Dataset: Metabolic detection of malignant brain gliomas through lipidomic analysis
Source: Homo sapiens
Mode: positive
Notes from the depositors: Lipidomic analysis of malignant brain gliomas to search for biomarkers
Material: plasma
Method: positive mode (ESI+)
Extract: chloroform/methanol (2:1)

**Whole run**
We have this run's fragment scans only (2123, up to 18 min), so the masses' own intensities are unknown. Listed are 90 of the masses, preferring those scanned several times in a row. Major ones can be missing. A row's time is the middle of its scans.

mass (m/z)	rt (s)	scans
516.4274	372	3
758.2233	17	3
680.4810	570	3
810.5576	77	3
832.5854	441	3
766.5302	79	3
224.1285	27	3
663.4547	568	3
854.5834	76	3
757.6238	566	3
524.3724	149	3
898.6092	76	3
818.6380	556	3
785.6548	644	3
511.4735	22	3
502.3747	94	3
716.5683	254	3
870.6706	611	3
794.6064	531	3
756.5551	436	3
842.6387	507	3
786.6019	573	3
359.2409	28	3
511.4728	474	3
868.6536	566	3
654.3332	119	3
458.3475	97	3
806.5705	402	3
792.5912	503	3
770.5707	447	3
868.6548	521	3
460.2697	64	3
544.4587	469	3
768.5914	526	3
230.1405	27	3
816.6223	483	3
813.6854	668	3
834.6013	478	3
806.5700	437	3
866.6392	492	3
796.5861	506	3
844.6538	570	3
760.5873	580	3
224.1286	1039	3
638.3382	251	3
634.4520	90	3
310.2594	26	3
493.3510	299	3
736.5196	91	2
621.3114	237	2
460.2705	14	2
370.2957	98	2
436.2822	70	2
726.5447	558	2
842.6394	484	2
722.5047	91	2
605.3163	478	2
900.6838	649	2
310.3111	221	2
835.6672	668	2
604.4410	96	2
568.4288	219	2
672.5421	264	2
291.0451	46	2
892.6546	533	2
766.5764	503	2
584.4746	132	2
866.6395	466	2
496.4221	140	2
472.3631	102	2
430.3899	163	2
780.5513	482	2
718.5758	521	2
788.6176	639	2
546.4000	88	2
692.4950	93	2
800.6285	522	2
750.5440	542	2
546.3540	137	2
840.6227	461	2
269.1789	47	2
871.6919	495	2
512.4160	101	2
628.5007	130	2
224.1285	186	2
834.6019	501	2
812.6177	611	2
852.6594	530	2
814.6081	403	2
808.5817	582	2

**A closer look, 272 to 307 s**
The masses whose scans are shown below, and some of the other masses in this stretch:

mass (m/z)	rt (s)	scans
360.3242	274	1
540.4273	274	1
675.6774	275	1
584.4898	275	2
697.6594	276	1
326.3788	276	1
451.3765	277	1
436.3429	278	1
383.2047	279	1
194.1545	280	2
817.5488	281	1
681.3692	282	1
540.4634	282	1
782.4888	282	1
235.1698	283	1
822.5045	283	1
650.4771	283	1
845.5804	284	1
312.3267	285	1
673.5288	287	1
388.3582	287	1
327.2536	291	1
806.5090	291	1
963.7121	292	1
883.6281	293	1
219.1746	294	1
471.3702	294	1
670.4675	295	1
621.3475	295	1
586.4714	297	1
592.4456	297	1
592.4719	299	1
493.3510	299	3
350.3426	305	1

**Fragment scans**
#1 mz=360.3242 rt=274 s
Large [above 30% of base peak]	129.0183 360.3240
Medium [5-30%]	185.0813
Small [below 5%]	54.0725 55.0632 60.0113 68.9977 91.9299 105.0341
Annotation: The ion is C22H43NNaO+. This ion alone may not settle the call.

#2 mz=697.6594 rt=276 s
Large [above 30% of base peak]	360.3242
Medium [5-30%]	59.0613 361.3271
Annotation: Tentative composition C44H86N2NaO2+. Estimated probability 0.64.
Peak assignments: 59.0613 = C2H7N2+; 360.3242 = C22H43NNaO+

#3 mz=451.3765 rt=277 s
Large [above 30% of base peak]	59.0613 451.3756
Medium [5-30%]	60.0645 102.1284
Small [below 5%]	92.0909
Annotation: Small ions: 102.1284 C6H16N+, 59.0613 C2H7N2+.

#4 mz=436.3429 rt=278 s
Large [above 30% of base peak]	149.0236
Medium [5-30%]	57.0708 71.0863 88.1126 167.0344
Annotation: C26H46NO4+; most likely C26H42O4 as [M+NH4]+. No structure assigned. Estimated probability 0.92. Likely class: Benzene and substituted derivatives.
Chance of each structure for C26H42O4 [M+NH4]+: Dinonyl phthalate, CCCCCCCCCOC(=O)c1ccccc1C(=O)OCCCCCCCCC, p=11%; Octyl decyl phthalate, CCCCCCCCCCOC(=O)c1ccccc1C(=O)OCCCCCCCC, p=5%; 1-O-heptyl 2-O-undecyl benzene-1,2-dicarboxylate, CCCCCCCCCCCOC(=O)c1ccccc1C(=O)OCCCCCCC, p=4%; bis(2-ethylheptyl) benzene-1,2-dicarboxylate, CCCCCC(CC)COC(=O)c1ccccc1C(=O)OCC(CC)CCCCC, p=3%; none of these, p=77%
Peak assignments: 57.0708 = C4H9+; 71.0863 = C5H11+; 149.0236 = C8H5O3+; 167.0344 = C8H7O4+

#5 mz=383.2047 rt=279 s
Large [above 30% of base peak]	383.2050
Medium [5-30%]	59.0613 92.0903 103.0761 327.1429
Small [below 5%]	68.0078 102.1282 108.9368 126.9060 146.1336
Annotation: Tentative composition C18H32NaO7+. This ion alone may not settle the call.

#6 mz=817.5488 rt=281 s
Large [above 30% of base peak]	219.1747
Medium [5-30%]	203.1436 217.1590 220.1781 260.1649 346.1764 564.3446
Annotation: C48H73N4O7+; most likely C48H69N3O7 as [M+NH4]+. No structure assigned. Estimated probability 0.77. Likely class: Benzene and substituted derivatives.
Chance of each structure for C48H69N3O7 [M+NH4]+: CC(C)(C)c1cc(Cn2c(=O)n(Cc3cc(C(C)(C)C)c(O)c(C(C)(C)C)c3)c(=O)n(Cc3cc(C(C)(C)C)c(O)c(C(C)(C)CO)c3)c2=O)cc(C(C)(C)C)c1O (in silico), p=6%; CC(C)(C)c1cc(Cn2c(=O)n(Cc3cc(C(C)(C)C)c(O)c(C(C)(C)C)c3)c(=O)n(C(O)c3cc(C(C)(C)C)c(O)c(C(C)(C)C)c3)c2=O)cc(C(C)(C)C)c1O (in silico), p=6%; none of these, p=88%
Peak assignments: 203.1436 = C14H19O+; 217.1590 = C15H21O+; 219.1747 = C15H23O+; 564.3446 = C33H46N3O5+

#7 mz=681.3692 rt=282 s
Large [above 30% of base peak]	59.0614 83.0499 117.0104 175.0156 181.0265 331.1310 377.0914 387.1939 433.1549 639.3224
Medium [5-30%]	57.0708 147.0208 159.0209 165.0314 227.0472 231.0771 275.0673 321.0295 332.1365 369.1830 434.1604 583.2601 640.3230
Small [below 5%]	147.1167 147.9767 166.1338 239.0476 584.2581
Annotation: Losses from the precursor: C3H6 to 639.3224. Small ions: 83.0499 C5H7O+, 57.0708 C4H9+.

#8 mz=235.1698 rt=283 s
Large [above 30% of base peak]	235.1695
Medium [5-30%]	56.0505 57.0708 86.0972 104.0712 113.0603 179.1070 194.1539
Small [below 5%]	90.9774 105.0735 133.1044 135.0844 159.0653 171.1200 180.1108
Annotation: Losses from the precursor: C4H8 to 179.1070. Small ions: 113.0603 C6H9O2+, 86.0972 C5H12N+. Commonly read as 86.0972 (leucine or isoleucine immonium), though other structures fit.

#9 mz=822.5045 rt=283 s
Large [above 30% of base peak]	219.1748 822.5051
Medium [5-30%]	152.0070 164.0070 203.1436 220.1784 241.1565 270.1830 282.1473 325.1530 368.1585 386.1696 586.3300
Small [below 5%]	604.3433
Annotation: Comes out with scan 6, and together they fit one molecule, C48H69N3O7, as [M+NH4]+ there and [M+Na]+ here. So this ion is probably C48H69N3NaO7+.
Chance of each structure for C48H69N3O7 [M+Na]+: CC(C)(C)c1cc(Cn2c(=O)n(Cc3cc(C(C)(C)C)c(O)c(C(C)(C)C)c3)c(=O)n(Cc3cc(C(C)(C)C)c(O)c(C(C)(C)CO)c3)c2=O)cc(C(C)(C)C)c1O (in silico), p=7%; CC(C)(C)c1cc(Cn2c(=O)n(Cc3cc(C(C)(C)C)c(O)c(C(C)(C)C)c3)c(=O)n(C(O)c3cc(C(C)(C)C)c(O)c(C(C)(C)C)c3)c2=O)cc(C(C)(C)C)c1O (in silico), p=4%; CC(C)(C)c1cc(Cn2c(=O)n(Cc3cc(C(C)(C)C)c(O)c(C(C)(C)C)c3)c(=O)n(Cc3cc(C(C)(C)C)c(O)c(C(C)(C)C)c3O)c2=O)cc(C(C)(C)C)c1O (in silico), p=4%; none of these, p=85%
Peak assignments: 152.0070 = C3H3N3NaO3+; 164.0070 = C4H3N3NaO3+; 203.1436 = C14H19O+; 219.1748 = C15H23O+; 270.1830 = C13H24N3O3+; 325.1530 = C17H22N2NaO3+; 368.1585 = C18H23N3NaO4+; 386.1696 = C18H25N3NaO5+; 822.5051 = C48H69N3NaO7+ precursor

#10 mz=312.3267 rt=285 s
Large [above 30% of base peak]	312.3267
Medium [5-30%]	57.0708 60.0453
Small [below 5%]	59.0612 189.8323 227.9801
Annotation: C20H42NO+; most likely C20H41NO as [M+H]+. No structure assigned. Estimated probability 0.73.
Chance of each structure for C20H41NO [M+H]+: N-octadecylacetamide, CCCCCCCCCCCCCCCCCCNC(C)=O, p=20%; 2-octadecan-2-yloxazetidine, CCCCCCCCCCCCCCCCC(C)N1CCO1, p=3%; none of these, p=77%
Peak assignments: 57.0708 = C4H9+; 60.0453 = C2H6NO+; 312.3267 = C20H42NO+ precursor

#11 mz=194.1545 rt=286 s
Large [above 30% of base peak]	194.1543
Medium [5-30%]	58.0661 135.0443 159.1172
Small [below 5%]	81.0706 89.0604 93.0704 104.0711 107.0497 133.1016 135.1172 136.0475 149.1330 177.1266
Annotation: C12H20NO+; most likely C12H19NO as [M+H]+. No structure assigned.

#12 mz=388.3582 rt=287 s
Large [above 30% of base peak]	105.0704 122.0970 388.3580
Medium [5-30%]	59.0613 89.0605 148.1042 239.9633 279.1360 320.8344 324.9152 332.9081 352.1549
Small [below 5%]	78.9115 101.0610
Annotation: C26H46NO+; most likely C26H45NO as [M+H]+. No structure assigned. A better scan would help confirm this. Estimated probability 0.72.
Chance of each structure for C26H45NO [M+H]+: N-(2-phenylethyl)octadecanamide, CCCCCCCCCCCCCCCCCC(=O)NCCc1ccccc1 (in silico), p=11%; none of these, p=89%
Peak assignments: 105.0704 = C8H9+; 122.0970 = C8H12N+; 388.3580 = C26H46NO+ precursor

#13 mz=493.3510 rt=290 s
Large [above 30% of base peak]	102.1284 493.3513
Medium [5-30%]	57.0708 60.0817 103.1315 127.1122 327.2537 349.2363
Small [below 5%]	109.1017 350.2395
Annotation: The ion is C27H50NaO6+.

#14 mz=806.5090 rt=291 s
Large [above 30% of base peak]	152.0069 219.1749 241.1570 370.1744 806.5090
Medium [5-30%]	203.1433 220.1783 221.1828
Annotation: [M+Na]+ of C48H69N3O6; best candidate, uncertain: Irganox 3114, CC(C)(C)c1cc(Cn2c(=O)n(Cc3cc(C(C)(C)C)c(O)c(C(C)(C)C)c3)c(=O)n(Cc3cc(C(C)(C)C)c(O)c(C(C)(C)C)c3)c2=O)cc(C(C)(C)C)c1O. Estimated probability 0.69. Likely class: Benzene and substituted derivatives.
Chance of each structure for C48H69N3O6 [M+Na]+: Irganox 3114, CC(C)(C)c1cc(Cn2c(=O)n(Cc3cc(C(C)(C)C)c(O)c(C(C)(C)C)c3)c(=O)n(Cc3cc(C(C)(C)C)c(O)c(C(C)(C)C)c3)c2=O)cc(C(C)(C)C)c1O, p=69%; none of these, p=31%
Peak assignments: 152.0069 = C3H3N3NaO3+; 203.1433 = C14H19O+; 219.1749 = C15H23O+; 241.1570 = C15H22NaO+; 370.1744 = C18H25N3NaO4+; 806.5090 = C48H69N3NaO6+ precursor

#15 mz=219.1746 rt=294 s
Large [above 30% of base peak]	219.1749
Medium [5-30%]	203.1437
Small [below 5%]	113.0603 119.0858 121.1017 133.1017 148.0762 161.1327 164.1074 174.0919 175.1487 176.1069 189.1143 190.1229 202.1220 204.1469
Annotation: The ion is C15H23O+. A better scan would help confirm this. Estimated probability 0.95.
Peak assignments: 119.0858 = C9H11+; 121.1017 = C9H13+ loss of C6H10O; 133.1017 = C10H13+ loss of C5H10O; 161.1327 = C12H17+ loss of C3H6O; 175.1487 = C13H19+ loss of C2H4O; 203.1437 = C14H19O+ loss of CH4; 219.1749 = C15H23O+ precursor

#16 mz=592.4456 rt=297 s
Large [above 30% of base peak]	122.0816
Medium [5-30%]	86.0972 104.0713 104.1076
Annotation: Small ions: 122.0816 C4H12NO3+, 104.1076 C5H14NO+, 104.0713 C4H10NO2+, 86.0972 C5H12N+. Commonly read as 104.1076 (choline), though other structures fit. Ranked ion formulas (unconfirmed): C35H59N3NaO3+ 0.10.

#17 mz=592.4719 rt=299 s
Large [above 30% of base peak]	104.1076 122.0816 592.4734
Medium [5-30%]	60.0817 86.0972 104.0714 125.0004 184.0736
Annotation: Probably LPC O-24:1, C32H66NO6P, as [M+H]+. Estimated probability 0.90.
Peak assignments: 60.0817 = C3H10N+; 86.0972 = C5H12N+; 104.0714 = C4H10NO2+; 104.1076 = C5H14NO+; 122.0816 = C4H12NO3+; 125.0004 = C2H6O4P+; 184.0736 = C5H15NO4P+; 592.4734 = C32H67NO6P+ precursor

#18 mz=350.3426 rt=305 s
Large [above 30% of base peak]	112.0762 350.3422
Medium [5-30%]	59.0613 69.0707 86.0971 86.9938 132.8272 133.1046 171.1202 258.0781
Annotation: C23H44NO+; most likely C23H43NO as [M+H]+. No structure assigned. Estimated probability 0.90. Likely class: Piperidines.
Peak assignments: 69.0707 = C5H9+; 86.0971 = C5H12N+; 112.0762 = C6H10NO+; 350.3422 = C23H44NO+ precursor

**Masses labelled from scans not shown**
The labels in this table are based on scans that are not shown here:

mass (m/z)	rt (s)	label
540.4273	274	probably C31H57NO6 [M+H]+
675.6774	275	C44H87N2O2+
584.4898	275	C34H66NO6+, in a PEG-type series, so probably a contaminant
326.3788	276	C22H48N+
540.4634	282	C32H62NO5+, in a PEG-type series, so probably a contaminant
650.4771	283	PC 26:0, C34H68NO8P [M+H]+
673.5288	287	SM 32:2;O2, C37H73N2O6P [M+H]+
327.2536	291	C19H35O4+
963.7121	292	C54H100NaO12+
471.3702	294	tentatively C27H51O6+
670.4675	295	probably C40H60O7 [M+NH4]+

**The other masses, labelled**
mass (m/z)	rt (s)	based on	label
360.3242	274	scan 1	probably C22H43NNaO+
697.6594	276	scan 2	tentatively C44H86N2NaO2+
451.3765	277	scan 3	unassigned
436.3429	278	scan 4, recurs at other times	probably C26H42O4 [M+NH4]+ (perhaps background, or a peak's tail)
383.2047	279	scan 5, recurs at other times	tentatively C18H32NaO7+ (perhaps background, or a peak's tail)
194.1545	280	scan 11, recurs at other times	probably C12H19NO [M+H]+ (perhaps background, or a peak's tail)
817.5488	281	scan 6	probably C48H69N3O7 [M+NH4]+
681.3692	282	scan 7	unassigned
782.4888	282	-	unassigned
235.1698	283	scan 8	unassigned
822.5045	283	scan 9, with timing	probably [M+Na]+ of the molecule that gives 817.5488 (C48H69N3O7)
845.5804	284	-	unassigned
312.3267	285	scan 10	probably C20H41NO [M+H]+
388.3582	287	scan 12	probably C26H45NO [M+H]+
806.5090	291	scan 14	tentatively Irganox 3114, C48H69N3O6 [M+Na]+, usually a lab contaminant
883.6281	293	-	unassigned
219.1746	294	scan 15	probably C15H23O+
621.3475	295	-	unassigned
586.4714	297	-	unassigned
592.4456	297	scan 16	unassigned
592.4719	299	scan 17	likely LPC O-24:1, C32H66NO6P [M+H]+
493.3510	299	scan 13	probably C27H50NaO6+
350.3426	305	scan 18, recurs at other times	probably C23H43NO [M+H]+ (perhaps background, or a peak's tail)

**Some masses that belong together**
- At 281 s, 2 masses probably come from one molecule, C48H69N3O7: 817.5488 [M+NH4]+ and 822.5045 [M+Na]+.